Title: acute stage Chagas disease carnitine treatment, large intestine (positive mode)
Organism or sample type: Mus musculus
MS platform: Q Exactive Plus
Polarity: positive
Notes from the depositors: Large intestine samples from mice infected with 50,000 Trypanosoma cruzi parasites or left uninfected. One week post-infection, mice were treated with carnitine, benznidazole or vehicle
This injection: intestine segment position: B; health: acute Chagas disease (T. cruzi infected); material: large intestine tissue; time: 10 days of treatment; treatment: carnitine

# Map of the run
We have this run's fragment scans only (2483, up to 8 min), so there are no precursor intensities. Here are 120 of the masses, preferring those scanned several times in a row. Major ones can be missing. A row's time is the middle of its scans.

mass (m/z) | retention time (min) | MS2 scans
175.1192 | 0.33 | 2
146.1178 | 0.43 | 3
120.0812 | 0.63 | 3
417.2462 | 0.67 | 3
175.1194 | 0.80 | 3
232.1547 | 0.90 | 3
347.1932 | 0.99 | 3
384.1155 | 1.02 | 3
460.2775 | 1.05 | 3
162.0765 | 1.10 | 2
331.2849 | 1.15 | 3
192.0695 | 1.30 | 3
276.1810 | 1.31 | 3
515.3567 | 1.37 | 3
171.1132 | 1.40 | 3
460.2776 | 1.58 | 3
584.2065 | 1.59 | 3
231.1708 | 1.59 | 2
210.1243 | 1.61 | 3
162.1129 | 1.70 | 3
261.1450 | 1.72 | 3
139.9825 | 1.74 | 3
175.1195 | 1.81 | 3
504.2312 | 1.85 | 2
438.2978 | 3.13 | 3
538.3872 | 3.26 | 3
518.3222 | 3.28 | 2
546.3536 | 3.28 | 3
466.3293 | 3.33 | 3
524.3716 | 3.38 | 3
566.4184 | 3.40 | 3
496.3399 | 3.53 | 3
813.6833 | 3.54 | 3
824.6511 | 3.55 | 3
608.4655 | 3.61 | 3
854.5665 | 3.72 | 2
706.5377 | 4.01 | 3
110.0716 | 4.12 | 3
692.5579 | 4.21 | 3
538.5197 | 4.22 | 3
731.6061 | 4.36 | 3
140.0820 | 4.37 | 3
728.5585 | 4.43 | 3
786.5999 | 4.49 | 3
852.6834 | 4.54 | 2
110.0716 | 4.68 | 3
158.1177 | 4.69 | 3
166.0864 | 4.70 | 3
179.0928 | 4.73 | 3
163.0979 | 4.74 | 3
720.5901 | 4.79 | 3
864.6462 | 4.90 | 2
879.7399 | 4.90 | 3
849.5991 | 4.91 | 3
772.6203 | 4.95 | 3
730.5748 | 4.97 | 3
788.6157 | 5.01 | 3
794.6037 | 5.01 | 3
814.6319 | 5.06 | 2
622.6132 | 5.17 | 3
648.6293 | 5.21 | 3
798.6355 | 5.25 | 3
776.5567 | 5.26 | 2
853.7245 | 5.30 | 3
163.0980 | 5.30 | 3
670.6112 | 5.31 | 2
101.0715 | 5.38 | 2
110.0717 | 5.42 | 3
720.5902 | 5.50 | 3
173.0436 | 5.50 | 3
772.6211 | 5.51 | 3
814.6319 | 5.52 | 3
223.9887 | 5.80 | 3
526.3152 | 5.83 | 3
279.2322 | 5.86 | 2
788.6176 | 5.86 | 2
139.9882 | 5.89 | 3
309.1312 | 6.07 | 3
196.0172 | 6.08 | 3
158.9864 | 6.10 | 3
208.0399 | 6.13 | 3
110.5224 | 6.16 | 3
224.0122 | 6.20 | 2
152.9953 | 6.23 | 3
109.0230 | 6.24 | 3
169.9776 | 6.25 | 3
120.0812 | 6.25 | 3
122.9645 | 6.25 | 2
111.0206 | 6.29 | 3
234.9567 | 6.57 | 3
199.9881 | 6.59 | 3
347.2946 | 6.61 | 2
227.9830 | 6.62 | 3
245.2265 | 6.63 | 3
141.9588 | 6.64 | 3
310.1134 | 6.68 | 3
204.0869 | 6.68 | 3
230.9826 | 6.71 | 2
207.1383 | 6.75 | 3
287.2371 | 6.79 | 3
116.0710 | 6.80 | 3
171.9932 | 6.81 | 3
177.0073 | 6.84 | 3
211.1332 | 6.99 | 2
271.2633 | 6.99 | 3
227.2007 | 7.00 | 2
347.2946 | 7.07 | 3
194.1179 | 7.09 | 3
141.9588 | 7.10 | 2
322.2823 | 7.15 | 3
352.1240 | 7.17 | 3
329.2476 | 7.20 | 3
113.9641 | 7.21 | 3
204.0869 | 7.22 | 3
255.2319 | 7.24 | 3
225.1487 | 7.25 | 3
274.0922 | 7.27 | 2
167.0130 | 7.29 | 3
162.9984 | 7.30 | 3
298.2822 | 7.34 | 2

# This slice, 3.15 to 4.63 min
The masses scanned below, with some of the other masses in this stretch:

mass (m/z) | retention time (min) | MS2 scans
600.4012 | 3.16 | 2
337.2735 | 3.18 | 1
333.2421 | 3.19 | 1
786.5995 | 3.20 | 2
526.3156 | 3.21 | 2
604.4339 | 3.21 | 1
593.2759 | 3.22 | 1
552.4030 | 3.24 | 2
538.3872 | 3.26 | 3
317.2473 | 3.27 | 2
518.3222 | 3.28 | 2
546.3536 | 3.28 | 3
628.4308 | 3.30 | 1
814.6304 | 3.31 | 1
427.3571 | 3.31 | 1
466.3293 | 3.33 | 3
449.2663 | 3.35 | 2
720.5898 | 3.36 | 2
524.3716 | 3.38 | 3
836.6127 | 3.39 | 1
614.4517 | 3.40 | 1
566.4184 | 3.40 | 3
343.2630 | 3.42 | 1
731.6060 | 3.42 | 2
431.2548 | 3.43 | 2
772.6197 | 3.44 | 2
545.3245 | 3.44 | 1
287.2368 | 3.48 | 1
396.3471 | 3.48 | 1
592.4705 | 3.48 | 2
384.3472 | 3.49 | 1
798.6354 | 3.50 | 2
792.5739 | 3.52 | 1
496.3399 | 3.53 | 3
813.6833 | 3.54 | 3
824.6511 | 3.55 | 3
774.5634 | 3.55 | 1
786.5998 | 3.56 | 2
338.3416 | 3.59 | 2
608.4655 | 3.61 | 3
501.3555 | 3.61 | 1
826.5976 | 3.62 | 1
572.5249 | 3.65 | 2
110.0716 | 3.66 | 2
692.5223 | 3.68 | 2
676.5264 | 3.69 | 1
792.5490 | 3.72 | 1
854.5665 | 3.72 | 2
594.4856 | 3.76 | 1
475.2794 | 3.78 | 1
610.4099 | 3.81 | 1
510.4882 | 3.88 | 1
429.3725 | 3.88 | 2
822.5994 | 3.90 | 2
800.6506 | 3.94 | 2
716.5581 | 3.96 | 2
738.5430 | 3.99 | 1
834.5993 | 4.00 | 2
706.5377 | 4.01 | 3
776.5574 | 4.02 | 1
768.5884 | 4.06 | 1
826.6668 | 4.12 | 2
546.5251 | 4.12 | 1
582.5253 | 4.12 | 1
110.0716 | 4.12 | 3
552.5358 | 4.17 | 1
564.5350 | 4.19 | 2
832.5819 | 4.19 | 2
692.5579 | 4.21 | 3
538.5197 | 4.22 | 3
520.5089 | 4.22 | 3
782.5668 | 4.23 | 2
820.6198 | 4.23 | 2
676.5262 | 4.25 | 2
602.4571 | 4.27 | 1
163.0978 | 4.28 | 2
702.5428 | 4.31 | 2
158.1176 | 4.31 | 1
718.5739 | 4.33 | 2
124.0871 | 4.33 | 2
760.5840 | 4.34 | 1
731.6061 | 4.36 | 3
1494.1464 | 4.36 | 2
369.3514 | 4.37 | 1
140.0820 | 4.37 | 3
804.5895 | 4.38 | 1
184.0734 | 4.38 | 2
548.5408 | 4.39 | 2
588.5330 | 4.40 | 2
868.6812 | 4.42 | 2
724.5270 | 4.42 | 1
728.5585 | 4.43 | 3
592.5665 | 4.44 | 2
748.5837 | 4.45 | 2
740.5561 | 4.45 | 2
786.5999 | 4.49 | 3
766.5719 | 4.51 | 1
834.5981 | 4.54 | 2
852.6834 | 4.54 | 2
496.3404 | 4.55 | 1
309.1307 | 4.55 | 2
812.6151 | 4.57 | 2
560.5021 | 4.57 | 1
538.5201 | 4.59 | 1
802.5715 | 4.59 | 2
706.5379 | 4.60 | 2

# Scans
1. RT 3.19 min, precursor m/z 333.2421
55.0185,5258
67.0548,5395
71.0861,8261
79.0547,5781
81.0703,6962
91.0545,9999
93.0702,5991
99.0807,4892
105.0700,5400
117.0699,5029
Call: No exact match. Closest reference: FA 20:4;O ([M+H-H2O]+ 303.2319), shifted by +30.0106 (+CH2O). Ion formula C21H33O3+. Treat the relationship as a lead only.
Peak assignments:
m/z 67.0548 C5H7+
m/z 71.0861 C5H11+
m/z 79.0547 C6H7+
m/z 81.0703 C6H9+
m/z 91.0545 C7H7+
m/z 93.0702 C7H9+
m/z 99.0807 C6H11O+
m/z 105.0700 C8H9+
m/z 117.0699 C9H9+

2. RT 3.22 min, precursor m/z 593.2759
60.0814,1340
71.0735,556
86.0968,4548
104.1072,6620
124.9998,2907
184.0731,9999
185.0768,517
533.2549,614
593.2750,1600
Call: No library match. Formula: undetermined. Fragments with one fitting formula: 104.1072 C5H14NO+, 86.0968 C5H12N+, 60.0814 C3H10N+. Possible markers: 104.1072 (choline).

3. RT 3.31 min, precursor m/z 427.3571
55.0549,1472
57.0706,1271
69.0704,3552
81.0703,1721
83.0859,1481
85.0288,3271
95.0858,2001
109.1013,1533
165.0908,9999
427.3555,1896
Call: Ion formula C29H47O2+; adduct and structure open. Likely class: Prenol lipids.
Peak assignments:
m/z 55.0549 C4H7+
m/z 57.0706 C4H9+
m/z 69.0704 C5H9+
m/z 81.0703 C6H9+
m/z 83.0859 C6H11+
m/z 85.0288 C4H5O2+
m/z 95.0858 C7H11+
m/z 109.1013 C8H13+
m/z 165.0908 C10H13O2+
m/z 427.3555 C29H47O2+ (precursor)

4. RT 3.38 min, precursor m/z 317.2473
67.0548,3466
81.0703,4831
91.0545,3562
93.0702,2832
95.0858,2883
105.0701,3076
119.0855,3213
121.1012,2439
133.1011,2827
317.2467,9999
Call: Level 3: related to the [M+H]+ ion of 6-pentadeca-1,3,6,9-tetraenyloxan-2-one, CCCCCC=CCC=CCC=CC=CC1CCCC(=O)O1, with +CH2 (+14.0157 Da). Formula C21H32O2, [M+H]+. Suggests one more CH2 (methylated form or homolog). The formula is firmer than the structure.
Peak assignments:
m/z 67.0548 C5H7+
m/z 81.0703 C6H9+
m/z 91.0545 C7H7+
m/z 93.0702 C7H9+
m/z 95.0858 C7H11+
m/z 105.0701 C8H9+
m/z 119.0855 C9H11+
m/z 121.1012 C9H13+
m/z 133.1011 C10H13+
m/z 317.2467 C21H33O2+ (precursor)

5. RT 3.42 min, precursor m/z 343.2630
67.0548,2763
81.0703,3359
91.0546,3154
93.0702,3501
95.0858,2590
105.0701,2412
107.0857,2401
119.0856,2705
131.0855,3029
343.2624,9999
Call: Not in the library, but it fragments like FA 22:6 offset by +14.0157 = +CH2. So [M+H]+ of C23H34O2. Suggests one more CH2 (methylated form or homolog). The link is tentative.
Peak assignments:
m/z 67.0548 C5H7+
m/z 81.0703 C6H9+
m/z 91.0546 C7H7+
m/z 93.0702 C7H9+
m/z 95.0858 C7H11+
m/z 105.0701 C8H9+
m/z 107.0857 C8H11+
m/z 119.0856 C9H11+
m/z 131.0855 C10H11+
m/z 343.2624 C23H35O2+ (precursor)

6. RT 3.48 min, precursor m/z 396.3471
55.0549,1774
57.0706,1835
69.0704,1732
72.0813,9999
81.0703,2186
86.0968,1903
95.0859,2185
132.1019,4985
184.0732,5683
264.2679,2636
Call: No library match. Formula: undetermined. Fragments with one fitting formula: 95.0859 C7H11+, 86.0968 C5H12N+, 81.0703 C6H9+, 72.0813 C4H10N+, 69.0704 C5H9+, 57.0706 C4H9+, 55.0549 C4H7+.

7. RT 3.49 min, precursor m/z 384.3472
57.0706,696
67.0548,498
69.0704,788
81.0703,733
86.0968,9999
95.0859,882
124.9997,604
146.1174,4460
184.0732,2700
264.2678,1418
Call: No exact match. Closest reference: Leu-C16:0, CCCCCCCCCCCCCCCC(=O)NC(CC(C)C)C(=O)O ([M+H]+ 370.3316), shifted by +14.0157 (+CH2). So [M+H]+ of C23H45NO3. Most simply one more CH2 (methylated form or homolog), position undetermined. The link is tentative.
Peak assignments:
m/z 57.0706 C4H9+
m/z 67.0548 C5H7+
m/z 69.0704 C5H9+
m/z 81.0703 C6H9+
m/z 86.0968 C5H12N+
m/z 95.0859 C7H11+
m/z 146.1174 C7H16NO2+

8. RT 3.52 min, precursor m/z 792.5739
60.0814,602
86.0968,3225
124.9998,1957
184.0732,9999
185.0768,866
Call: Lipid PC 34:1;O2 (C42H82NO10P, [M+H]+); chains and positions are not fixed.
Peak assignments:
m/z 60.0814 C3H10N+
m/z 86.0968 C5H12N+
m/z 124.9998 C2H6O4P+
m/z 184.0732 C5H15NO4P+

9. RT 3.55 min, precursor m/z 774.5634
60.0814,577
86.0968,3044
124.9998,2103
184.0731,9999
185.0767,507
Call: Elutes with scan 8, and the two masses fit one molecule, C42H82NO10P, as [M+H]+ there and [M+H-H2O]+ here. That would make the ion C42H81NO9P+.
Peak assignments:
m/z 60.0814 C3H10N+
m/z 86.0968 C5H12N+
m/z 124.9998 C2H6O4P+
m/z 184.0731 C5H15NO4P+

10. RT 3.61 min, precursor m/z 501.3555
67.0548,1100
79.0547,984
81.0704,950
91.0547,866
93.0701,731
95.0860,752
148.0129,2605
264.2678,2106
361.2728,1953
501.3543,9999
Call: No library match. Formula: undetermined. Fragments with one fitting formula: 95.0860 C7H11+, 93.0701 C7H9+, 91.0547 C7H7+, 81.0704 C6H9+, 79.0547 C6H7+, 67.0548 C5H7+. Possible markers: 91.0547 (benzyl or tropylium).

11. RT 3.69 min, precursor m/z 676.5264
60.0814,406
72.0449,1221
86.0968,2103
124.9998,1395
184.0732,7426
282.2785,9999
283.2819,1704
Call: [M+H]+ of PC O-29:1, C37H74NO7P (rule-based lipid annotation). Only the total of carbons and double bonds is known.
Peak assignments:
m/z 60.0814 C3H10N+
m/z 72.0449 C3H6NO+
m/z 86.0968 C5H12N+
m/z 124.9998 C2H6O4P+
m/z 184.0732 C5H15NO4P+
m/z 282.2785 C18H36NO+

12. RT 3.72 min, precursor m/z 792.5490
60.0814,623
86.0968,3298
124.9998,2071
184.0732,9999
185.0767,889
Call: Tentative composition C45H79NO8P+.
Peak assignments:
m/z 60.0814 C3H10N+
m/z 86.0968 C5H12N+
m/z 124.9998 C2H6O4P+
m/z 184.0732 C5H15NO4P+

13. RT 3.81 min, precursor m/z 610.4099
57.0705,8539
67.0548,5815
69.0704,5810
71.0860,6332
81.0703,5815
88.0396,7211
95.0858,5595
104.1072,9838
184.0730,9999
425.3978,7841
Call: Tentatively the lipid LPS 24:0 (C30H60NO9P, [M+H]+).
Peak assignments:
m/z 57.0705 C4H9+
m/z 67.0548 C5H7+
m/z 69.0704 C5H9+
m/z 71.0860 C5H11+
m/z 81.0703 C6H9+
m/z 88.0396 C3H6NO2+
m/z 95.0858 C7H11+
m/z 104.1072 C5H14NO+
m/z 184.0730 C5H15NO4P+
m/z 425.3978 C27H53O3+

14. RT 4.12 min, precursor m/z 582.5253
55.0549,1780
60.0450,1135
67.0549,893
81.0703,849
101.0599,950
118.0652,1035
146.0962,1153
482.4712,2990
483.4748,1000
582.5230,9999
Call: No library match. Candidate ion formulas, none certain: C39H68NO2+, score 0.88. If C39H68NO2+: fragments: 482.4712 C34H60N+, 146.0962 C10H12N+, 118.0652 C8H8N+, 101.0599 C5H9O2+, 81.0703 C6H9+, 67.0549 C5H7+, 60.0450 C2H6NO+, 55.0549 C4H7+.

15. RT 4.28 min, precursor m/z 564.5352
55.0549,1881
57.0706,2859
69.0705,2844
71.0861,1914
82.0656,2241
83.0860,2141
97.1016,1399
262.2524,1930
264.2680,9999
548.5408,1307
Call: [M+H]+ of Cer 18:1;O2/18:1, C36H69NO3 (rule-based lipid annotation). Double-bond positions are not determined.
Peak assignments:
m/z 55.0549 C4H7+
m/z 57.0706 C4H9+
m/z 69.0705 C5H9+
m/z 71.0861 C5H11+
m/z 82.0656 C5H8N+
m/z 83.0860 C6H11+
m/z 97.1016 C7H13+
m/z 262.2524 C18H32N+
m/z 264.2680 C18H34N+

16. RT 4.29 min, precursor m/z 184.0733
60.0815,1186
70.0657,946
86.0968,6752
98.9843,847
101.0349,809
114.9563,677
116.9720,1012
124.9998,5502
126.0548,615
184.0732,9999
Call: C5H15NO4P, seen as [M]+; assigned to Phosphocholine, C[N+](C)(C)CCOP(=O)([O-])O.
Ranked candidates for C5H14NO4P [M]+:
Phosphocholine, C[N+](C)(C)CCOP(=O)([O-])O, p=0.92
none of these, p=0.08
Peak assignments:
m/z 60.0815 C3H10N+ protonated trimethylamine
m/z 70.0657 C4H8N+
m/z 86.0968 C5H12N+ (loss of H3PO4)
m/z 98.9843 H4O4P+ (loss of C5H11N)
m/z 124.9998 C2H6O4P+ (loss of C3H9N)
m/z 184.0732 C5H15NO4P+ (precursor)

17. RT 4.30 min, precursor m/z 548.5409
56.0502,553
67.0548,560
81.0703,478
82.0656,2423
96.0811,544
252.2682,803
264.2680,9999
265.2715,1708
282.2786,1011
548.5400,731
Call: ceramide; Cer 18:1;O2/18:0; C36H71NO3; [M+H-H2O]+. Double-bond positions are not determined.
Peak assignments:
m/z 56.0502 C3H6N+
m/z 67.0548 C5H7+
m/z 81.0703 C6H9+
m/z 82.0656 C5H8N+
m/z 96.0811 C6H10N+
m/z 252.2682 C17H34N+
m/z 264.2680 C18H34N+
m/z 282.2786 C18H36NO+
m/z 548.5400 C36H70NO2+ (precursor)

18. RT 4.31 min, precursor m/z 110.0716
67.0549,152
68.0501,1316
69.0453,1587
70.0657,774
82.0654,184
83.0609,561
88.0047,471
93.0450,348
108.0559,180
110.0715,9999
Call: Ion formula C5H8N3+; adduct and structure open.
Peak assignments:
m/z 68.0501 C4H6N+ (loss of CH2N2)
m/z 69.0453 C3H5N2+ (loss of C2H3N)
m/z 70.0657 C4H8N+ (loss of CN2)
m/z 83.0609 C4H7N2+ (loss of HCN)
m/z 93.0450 C5H5N2+ (loss of NH3)
m/z 110.0715 C5H8N3+ (precursor)

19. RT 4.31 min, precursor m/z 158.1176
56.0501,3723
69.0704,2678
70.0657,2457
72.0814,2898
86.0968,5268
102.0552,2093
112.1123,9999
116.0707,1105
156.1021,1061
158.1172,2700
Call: Ion C8H16NO2+, likely [M+H]+ of C8H15NO2; structure open.
Ranked candidates for C8H15NO2 [M+H]+:
2-(ethenylamino)-4-methylpentanoic acid, C=CNC(CC(C)C)C(=O)O, p=0.13
2-methyl-4-(2-methylpropyl)-1,3-oxazolidin-5-one, CC(C)CC1NC(C)OC1=O, p=0.04
none of these, p=0.83
Peak assignments:
m/z 56.0501 C3H6N+
m/z 69.0704 C5H9+ (loss of C3H7NO2)
m/z 70.0657 C4H8N+ (loss of C4H8O2)
m/z 72.0814 C4H10N+ (loss of C4H6O2)
m/z 86.0968 C5H12N+ (loss of C3H4O2)
m/z 102.0552 C4H8NO2+ (loss of C4H8)
m/z 112.1123 C7H14N+ (loss of CH2O2)
m/z 116.0707 C5H10NO2+ (loss of C3H6)
m/z 158.1172 C8H16NO2+ (precursor)

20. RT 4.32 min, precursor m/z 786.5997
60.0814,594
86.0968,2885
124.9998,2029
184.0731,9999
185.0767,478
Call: [M+H]+ of PC 36:2, C44H84NO8P (rule-based lipid annotation).
Peak assignments:
m/z 60.0814 C3H10N+
m/z 86.0968 C5H12N+
m/z 124.9998 C2H6O4P+
m/z 184.0731 C5H15NO4P+

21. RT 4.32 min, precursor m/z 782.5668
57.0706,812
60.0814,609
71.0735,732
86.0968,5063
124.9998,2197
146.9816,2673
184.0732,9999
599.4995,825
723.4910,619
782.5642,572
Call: Ion formula C42H82NNaO8P+; adduct and structure open. Likely class: Glycerophospholipids.
Peak assignments:
m/z 57.0706 C4H9+
m/z 60.0814 C3H10N+
m/z 86.0968 C5H12N+
m/z 146.9816 C2H5NaO4P+
m/z 599.4995 C37H68NaO4+
m/z 782.5642 C42H82NNaO8P+ (precursor)

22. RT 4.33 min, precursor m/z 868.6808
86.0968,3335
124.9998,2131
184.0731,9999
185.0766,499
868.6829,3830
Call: [M+H]+ of PC 42:3, C50H94NO8P (rule-based lipid annotation).
Peak assignments:
m/z 86.0968 C5H12N+
m/z 124.9998 C2H6O4P+
m/z 184.0731 C5H15NO4P+
m/z 868.6829 C50H95NO8P+ (precursor)

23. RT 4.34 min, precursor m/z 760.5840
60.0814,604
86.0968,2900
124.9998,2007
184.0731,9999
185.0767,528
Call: Lipid: PC 34:1 (C42H82NO8P, [M+H]+).
Peak assignments:
m/z 60.0814 C3H10N+
m/z 86.0968 C5H12N+
m/z 124.9998 C2H6O4P+
m/z 184.0731 C5H15NO4P+

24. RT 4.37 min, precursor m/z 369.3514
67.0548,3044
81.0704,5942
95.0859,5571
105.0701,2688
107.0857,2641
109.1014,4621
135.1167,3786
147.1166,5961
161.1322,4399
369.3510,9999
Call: Ion formula C27H45+; adduct and structure open. Likely class: Steroids and steroid derivatives.
Peak assignments:
m/z 67.0548 C5H7+
m/z 81.0704 C6H9+
m/z 95.0859 C7H11+
m/z 105.0701 C8H9+
m/z 107.0857 C8H11+
m/z 109.1014 C8H13+
m/z 135.1167 C10H15+
m/z 147.1166 C11H15+
m/z 161.1322 C12H17+
m/z 369.3510 C27H45+ (precursor)

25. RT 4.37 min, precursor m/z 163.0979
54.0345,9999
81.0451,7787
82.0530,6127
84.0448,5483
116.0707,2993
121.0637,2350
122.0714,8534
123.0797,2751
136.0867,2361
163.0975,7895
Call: Ion formula C8H11N4+; adduct and structure open.
Peak assignments:
m/z 54.0345 C3H4N+
m/z 81.0451 C4H5N2+ (loss of C4H6N2)
m/z 121.0637 C6H7N3+•
m/z 122.0714 C6H8N3+ (loss of C2H3N)
m/z 123.0797 C6H9N3+•
m/z 136.0867 C7H10N3+ (loss of HCN)
m/z 163.0975 C8H11N4+ (precursor)

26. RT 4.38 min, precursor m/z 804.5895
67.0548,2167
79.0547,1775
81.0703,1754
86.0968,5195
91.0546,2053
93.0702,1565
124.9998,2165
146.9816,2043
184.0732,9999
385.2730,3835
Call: Ion formula C47H83NO7P+; adduct and structure open. Likely class: Glycerophospholipids.
Peak assignments:
m/z 67.0548 C5H7+
m/z 79.0547 C6H7+
m/z 81.0703 C6H9+
m/z 86.0968 C5H12N+
m/z 91.0546 C7H7+
m/z 93.0702 C7H9+
m/z 124.9998 C2H6O4P+
m/z 184.0732 C5H15NO4P+

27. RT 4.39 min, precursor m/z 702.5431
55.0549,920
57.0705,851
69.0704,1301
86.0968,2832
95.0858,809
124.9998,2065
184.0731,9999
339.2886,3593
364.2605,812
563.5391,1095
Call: Ion formula C39H77NO7P+; adduct and structure open. Likely class: Glycerophospholipids.
Peak assignments:
m/z 55.0549 C4H7+
m/z 57.0705 C4H9+
m/z 69.0704 C5H9+
m/z 86.0968 C5H12N+
m/z 95.0858 C7H11+
m/z 124.9998 C2H6O4P+
m/z 184.0731 C5H15NO4P+
m/z 339.2886 C21H39O3+
m/z 364.2605 C18H39NO4P+
m/z 563.5391 C37H71O3+

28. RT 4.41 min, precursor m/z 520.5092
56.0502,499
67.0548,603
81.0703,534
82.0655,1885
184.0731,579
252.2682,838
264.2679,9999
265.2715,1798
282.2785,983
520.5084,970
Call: [M+H-H2O]+ of Cer 18:1;O2/16:0, C34H67NO3 (rule-based lipid annotation).
Peak assignments:
m/z 56.0502 C3H6N+
m/z 67.0548 C5H7+
m/z 81.0703 C6H9+
m/z 82.0655 C5H8N+
m/z 252.2682 C17H34N+
m/z 264.2679 C18H34N+
m/z 282.2785 C18H36NO+
m/z 520.5084 C34H66NO2+ (precursor)

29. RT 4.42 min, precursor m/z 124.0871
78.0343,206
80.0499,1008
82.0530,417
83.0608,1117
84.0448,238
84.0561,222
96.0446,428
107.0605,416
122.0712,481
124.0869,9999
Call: Ion formula C6H10N3+; adduct and structure open. Likely class: Diazines.
Peak assignments:
m/z 78.0343 C5H4N+ (loss of CH6N2)
m/z 80.0499 C5H6N+ (loss of CH4N2)
m/z 83.0608 C4H7N2+ (loss of C2H3N)
m/z 84.0561 C3H6N3+ (loss of C3H4)
m/z 107.0605 C6H7N2+ (loss of NH3)
m/z 124.0869 C6H10N3+ (precursor)

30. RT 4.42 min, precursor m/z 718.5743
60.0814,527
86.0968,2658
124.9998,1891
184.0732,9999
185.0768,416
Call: Level 3: PC O-32:1 | C40H80NO7P | [M+H]+.
Peak assignments:
m/z 60.0814 C3H10N+
m/z 86.0968 C5H12N+
m/z 124.9998 C2H6O4P+
m/z 184.0732 C5H15NO4P+

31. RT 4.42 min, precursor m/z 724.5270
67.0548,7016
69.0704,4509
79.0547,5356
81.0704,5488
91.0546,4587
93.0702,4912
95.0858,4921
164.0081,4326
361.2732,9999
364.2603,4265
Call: Ion formula C41H75NO7P+; adduct and structure open. Likely class: Glycerophospholipids.
Peak assignments:
m/z 67.0548 C5H7+
m/z 69.0704 C5H9+
m/z 79.0547 C6H7+
m/z 81.0704 C6H9+
m/z 91.0546 C7H7+
m/z 93.0702 C7H9+
m/z 95.0858 C7H11+
m/z 361.2732 C23H37O3+
m/z 364.2603 C18H39NO4P+

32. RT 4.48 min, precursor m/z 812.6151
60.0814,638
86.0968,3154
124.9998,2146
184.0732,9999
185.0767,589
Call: Lipid: PC 38:3 (C46H86NO8P, [M+H]+).
Peak assignments:
m/z 60.0814 C3H10N+
m/z 86.0968 C5H12N+
m/z 124.9998 C2H6O4P+
m/z 184.0732 C5H15NO4P+

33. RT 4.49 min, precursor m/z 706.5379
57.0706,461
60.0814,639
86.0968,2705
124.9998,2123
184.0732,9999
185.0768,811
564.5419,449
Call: Fragments are those of a phosphatidylcholine. Mass fits PC 30:0, C38H76NO8P, as [M+H]+.
Peak assignments:
m/z 57.0706 C4H9+
m/z 60.0814 C3H10N+
m/z 86.0968 C5H12N+
m/z 124.9998 C2H6O4P+
m/z 184.0732 C5H15NO4P+

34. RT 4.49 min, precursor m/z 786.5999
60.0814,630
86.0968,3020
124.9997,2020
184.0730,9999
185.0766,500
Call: Lipid: PC 36:2 (C44H84NO8P, [M+H]+).
Peak assignments:
m/z 60.0814 C3H10N+
m/z 86.0968 C5H12N+
m/z 124.9997 C2H6O4P+
m/z 184.0730 C5H15NO4P+

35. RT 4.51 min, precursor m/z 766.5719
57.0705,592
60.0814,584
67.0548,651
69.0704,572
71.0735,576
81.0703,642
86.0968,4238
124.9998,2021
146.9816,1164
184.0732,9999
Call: Ion formula C44H81NO7P+; adduct and structure open. Likely class: Glycerophospholipids.
Peak assignments:
m/z 57.0705 C4H9+
m/z 60.0814 C3H10N+
m/z 67.0548 C5H7+
m/z 69.0704 C5H9+
m/z 81.0703 C6H9+
m/z 86.0968 C5H12N+
m/z 124.9998 C2H6O4P+
m/z 184.0732 C5H15NO4P+

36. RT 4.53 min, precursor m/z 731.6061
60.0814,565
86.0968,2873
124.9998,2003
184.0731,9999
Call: Fragments are those of a sphingomyelin. Mass fits SM 36:1;O2, C41H83N2O6P, as [M+H]+.
Peak assignments:
m/z 60.0814 C3H10N+
m/z 86.0968 C5H12N+
m/z 124.9998 C2H6O4P+
m/z 184.0731 C5H15NO4P+

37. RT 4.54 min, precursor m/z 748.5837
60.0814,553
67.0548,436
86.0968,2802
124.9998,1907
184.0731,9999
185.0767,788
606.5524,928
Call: Level 3: PC 33:0 | C41H82NO8P | [M+H]+.
Peak assignments:
m/z 60.0814 C3H10N+
m/z 67.0548 C5H7+
m/z 86.0968 C5H12N+
m/z 124.9998 C2H6O4P+
m/z 184.0731 C5H15NO4P+

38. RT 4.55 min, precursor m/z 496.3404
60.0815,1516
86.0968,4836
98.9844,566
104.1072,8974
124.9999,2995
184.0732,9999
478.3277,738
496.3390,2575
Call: Fragments are those of a lysophosphatidylcholine. Mass fits LPC 16:0, C24H50NO7P, as [M+H]+.
Peak assignments:
m/z 60.0815 C3H10N+
m/z 86.0968 C5H12N+
m/z 98.9844 H4O4P+
m/z 104.1072 C5H14NO+
m/z 124.9999 C2H6O4P+
m/z 184.0732 C5H15NO4P+
m/z 496.3390 C24H51NO7P+ (precursor)

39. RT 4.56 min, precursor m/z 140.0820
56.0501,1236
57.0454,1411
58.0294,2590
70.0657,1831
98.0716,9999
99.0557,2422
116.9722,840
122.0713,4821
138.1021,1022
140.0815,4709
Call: Ion formula C6H10N3O+; adduct and structure open.
Peak assignments:
m/z 56.0501 C3H6N+ (loss of C3H4N2O)
m/z 57.0454 C2H5N2+ (loss of C4H5NO)
m/z 58.0294 C2H4NO+ (loss of C4H6N2)
m/z 70.0657 C4H8N+ (loss of C2H2N2O)
m/z 98.0716 C4H8N3+ (loss of C2H2O)
m/z 99.0557 C4H7N2O+ (loss of C2H3N)
m/z 122.0713 C6H8N3+ (loss of H2O)
m/z 140.0815 C6H10N3O+ (precursor)

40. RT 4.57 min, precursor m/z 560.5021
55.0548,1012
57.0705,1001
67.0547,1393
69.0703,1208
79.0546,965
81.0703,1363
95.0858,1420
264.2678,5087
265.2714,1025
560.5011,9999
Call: Probably Cer 34:1;O2, C34H67NO3, as [M+Na]+.
Peak assignments:
m/z 55.0548 C4H7+
m/z 57.0705 C4H9+
m/z 67.0547 C5H7+
m/z 69.0703 C5H9+
m/z 79.0546 C6H7+
m/z 81.0703 C6H9+
m/z 95.0858 C7H11+
m/z 264.2678 C16H35NNa+
m/z 560.5011 C34H67NNaO3+ (precursor)

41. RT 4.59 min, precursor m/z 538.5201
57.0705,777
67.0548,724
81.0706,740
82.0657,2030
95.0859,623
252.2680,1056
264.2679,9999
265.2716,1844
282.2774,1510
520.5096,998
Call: Appears at about the same time as scan 40, and together they fit one molecule, C34H67NO3, as [M+Na]+ there and [M+H]+ here. Tentative: Cer 18:1;O2/16:0 (C34H67NO3, [M+H]+). (ceramide).
Peak assignments:
m/z 81.0706 C6H9+
m/z 82.0657 C5H8N+
m/z 95.0859 C7H11+
m/z 252.2680 C17H34N+
m/z 264.2679 C18H34N+

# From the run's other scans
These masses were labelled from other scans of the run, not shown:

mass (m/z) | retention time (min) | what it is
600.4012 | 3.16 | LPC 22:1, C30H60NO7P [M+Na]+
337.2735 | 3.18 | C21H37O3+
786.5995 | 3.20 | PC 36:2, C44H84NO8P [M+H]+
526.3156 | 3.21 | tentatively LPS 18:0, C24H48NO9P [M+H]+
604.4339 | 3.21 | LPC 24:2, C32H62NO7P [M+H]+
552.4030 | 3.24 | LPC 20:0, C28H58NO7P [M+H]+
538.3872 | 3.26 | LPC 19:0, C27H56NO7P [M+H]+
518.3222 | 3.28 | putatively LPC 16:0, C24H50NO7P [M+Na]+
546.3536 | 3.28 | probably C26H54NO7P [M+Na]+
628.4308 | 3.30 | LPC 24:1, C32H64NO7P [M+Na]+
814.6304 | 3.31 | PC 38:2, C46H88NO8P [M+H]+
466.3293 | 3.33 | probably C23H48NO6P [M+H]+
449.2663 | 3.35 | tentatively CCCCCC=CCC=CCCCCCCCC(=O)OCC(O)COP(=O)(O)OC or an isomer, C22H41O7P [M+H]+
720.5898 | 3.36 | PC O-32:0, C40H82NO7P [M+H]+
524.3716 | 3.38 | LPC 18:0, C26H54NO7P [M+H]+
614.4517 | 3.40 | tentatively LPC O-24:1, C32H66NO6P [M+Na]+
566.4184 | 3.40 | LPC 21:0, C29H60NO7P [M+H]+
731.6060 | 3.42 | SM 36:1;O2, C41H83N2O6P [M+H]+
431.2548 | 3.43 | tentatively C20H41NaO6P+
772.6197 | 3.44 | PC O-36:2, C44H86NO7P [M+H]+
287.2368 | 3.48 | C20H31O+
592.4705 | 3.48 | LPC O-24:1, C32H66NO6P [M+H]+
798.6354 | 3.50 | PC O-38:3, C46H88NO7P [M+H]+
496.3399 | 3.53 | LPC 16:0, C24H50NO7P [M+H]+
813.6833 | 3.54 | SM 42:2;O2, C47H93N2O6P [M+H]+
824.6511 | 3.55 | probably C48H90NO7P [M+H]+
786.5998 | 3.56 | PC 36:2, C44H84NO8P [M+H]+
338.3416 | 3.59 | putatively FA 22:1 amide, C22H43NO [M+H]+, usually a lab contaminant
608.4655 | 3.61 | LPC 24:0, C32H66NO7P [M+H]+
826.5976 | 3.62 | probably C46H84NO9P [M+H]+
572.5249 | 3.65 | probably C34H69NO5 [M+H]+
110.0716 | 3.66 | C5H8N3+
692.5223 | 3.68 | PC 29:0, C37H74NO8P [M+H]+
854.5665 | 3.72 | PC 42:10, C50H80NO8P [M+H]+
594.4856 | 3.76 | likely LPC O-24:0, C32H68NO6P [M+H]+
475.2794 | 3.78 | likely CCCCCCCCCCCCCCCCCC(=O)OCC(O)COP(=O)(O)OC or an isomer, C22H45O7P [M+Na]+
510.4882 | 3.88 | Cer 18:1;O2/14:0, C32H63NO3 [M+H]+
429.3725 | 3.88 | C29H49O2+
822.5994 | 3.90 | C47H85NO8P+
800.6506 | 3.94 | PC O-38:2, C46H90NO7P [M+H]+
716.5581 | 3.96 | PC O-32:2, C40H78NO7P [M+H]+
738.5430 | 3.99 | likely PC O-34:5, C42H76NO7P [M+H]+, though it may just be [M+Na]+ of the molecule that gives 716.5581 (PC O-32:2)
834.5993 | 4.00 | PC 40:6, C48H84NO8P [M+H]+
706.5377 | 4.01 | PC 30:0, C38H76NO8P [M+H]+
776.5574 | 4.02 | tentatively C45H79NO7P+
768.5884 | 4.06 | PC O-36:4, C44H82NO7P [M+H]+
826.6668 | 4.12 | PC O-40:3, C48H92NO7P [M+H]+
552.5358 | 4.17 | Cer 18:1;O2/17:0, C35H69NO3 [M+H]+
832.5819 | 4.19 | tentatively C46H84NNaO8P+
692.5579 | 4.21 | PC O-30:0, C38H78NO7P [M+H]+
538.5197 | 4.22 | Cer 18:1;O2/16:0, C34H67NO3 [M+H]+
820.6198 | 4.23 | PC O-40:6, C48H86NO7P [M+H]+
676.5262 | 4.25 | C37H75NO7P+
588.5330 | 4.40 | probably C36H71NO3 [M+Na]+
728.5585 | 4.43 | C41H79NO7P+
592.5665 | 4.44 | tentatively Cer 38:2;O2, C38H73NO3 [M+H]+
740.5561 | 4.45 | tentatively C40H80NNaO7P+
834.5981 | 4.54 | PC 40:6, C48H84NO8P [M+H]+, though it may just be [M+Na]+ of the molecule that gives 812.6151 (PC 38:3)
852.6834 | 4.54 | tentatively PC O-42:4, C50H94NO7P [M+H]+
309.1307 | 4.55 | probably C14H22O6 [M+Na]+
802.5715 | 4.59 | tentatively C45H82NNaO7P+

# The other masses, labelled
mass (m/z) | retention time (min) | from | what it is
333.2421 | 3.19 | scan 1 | C21H33O3+
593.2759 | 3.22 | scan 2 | no label
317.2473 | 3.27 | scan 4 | probably C21H32O2 [M+H]+
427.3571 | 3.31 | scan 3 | C29H47O2+
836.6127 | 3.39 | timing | probably [M+Na]+ of the molecule that gives 814.6304 (PC 38:2)
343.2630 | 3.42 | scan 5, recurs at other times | probably C23H34O2 [M+H]+ (perhaps background, or a peak's tail)
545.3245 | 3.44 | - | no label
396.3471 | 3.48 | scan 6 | no label
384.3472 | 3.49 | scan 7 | probably C23H45NO3 [M+H]+
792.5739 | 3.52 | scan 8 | PC 34:1;O2, C42H82NO10P [M+H]+
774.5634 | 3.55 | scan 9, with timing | probably [M+H-H2O]+ of the molecule that gives 792.5739 (PC 34:1;O2)
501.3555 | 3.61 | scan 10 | no label
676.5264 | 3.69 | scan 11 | PC O-29:1, C37H74NO7P [M+H]+
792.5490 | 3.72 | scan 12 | tentatively C45H79NO8P+
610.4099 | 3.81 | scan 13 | tentatively LPS 24:0, C30H60NO9P [M+H]+
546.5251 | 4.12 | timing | probably [M+H-H2O]+ of the molecule that gives 564.5350 (Cer 18:1;O2/18:1)
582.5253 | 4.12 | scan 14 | no label
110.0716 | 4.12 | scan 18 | C5H8N3+
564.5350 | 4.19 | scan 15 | Cer 18:1;O2/18:1, C36H69NO3 [M+H]+
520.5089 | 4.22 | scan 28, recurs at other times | Cer 18:1;O2/16:0, C34H67NO3 [M+H-H2O]+ (perhaps background, or a peak's tail)
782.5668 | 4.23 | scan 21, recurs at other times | C42H82NNaO8P+ (perhaps background, or a peak's tail)
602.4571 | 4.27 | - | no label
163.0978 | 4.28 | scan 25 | C8H11N4+
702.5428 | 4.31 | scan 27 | C39H77NO7P+
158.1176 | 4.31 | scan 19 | probably C8H15NO2 [M+H]+
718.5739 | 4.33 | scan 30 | PC O-32:1, C40H80NO7P [M+H]+
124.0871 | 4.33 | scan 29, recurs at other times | C6H10N3+ (perhaps background, or a peak's tail)
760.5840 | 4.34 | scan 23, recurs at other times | PC 34:1, C42H82NO8P [M+H]+ (perhaps background, or a peak's tail)
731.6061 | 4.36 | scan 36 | SM 36:1;O2, C41H83N2O6P [M+H]+
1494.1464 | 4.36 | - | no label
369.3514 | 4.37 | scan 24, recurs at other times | C27H45+ (perhaps background, or a peak's tail)
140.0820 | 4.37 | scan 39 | C6H10N3O+
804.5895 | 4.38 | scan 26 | C47H83NO7P+
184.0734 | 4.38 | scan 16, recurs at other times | Phosphocholine, C5H15NO4P [M]+ (perhaps background, or a peak's tail)
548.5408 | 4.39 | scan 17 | Cer 18:1;O2/18:0, C36H71NO3 [M+H-H2O]+
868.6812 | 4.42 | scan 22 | PC 42:3, C50H94NO8P [M+H]+
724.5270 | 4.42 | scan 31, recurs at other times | C41H75NO7P+ (perhaps background, or a peak's tail)
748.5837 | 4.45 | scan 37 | PC 33:0, C41H82NO8P [M+H]+
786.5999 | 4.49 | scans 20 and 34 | PC 36:2, C44H84NO8P [M+H]+
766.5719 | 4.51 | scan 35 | C44H81NO7P+
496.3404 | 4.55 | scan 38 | LPC 16:0, C24H50NO7P [M+H]+
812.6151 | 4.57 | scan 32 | PC 38:3, C46H86NO8P [M+H]+
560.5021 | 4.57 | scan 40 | likely Cer 34:1;O2, C34H67NO3 [M+Na]+
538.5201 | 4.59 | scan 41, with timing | probably [M+H]+ of the molecule that gives 560.5021 (likely Cer 34:1;O2)
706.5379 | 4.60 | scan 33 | PC 30:0, C38H76NO8P [M+H]+

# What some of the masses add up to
- At 3.31 min, 2 masses probably come from one molecule, PC 38:2 (C46H88NO8P): 814.6304 [M+H]+ and 836.6127 [M+Na]+.
- At 3.52 min, 2 masses probably come from one molecule, PC 34:1;O2 (C42H82NO10P): 792.5739 [M+H]+ and 774.5634 [M+H-H2O]+.
- At 4.19 min, 2 masses probably come from one molecule, Cer 18:1;O2/18:1 (C36H69NO3): 564.5350 [M+H]+ and 546.5251 [M+H-H2O]+.
- At 4.57 min, 2 masses probably come from one molecule, likely Cer 34:1;O2 (C34H67NO3): 560.5021 [M+Na]+ and 538.5201 [M+H]+.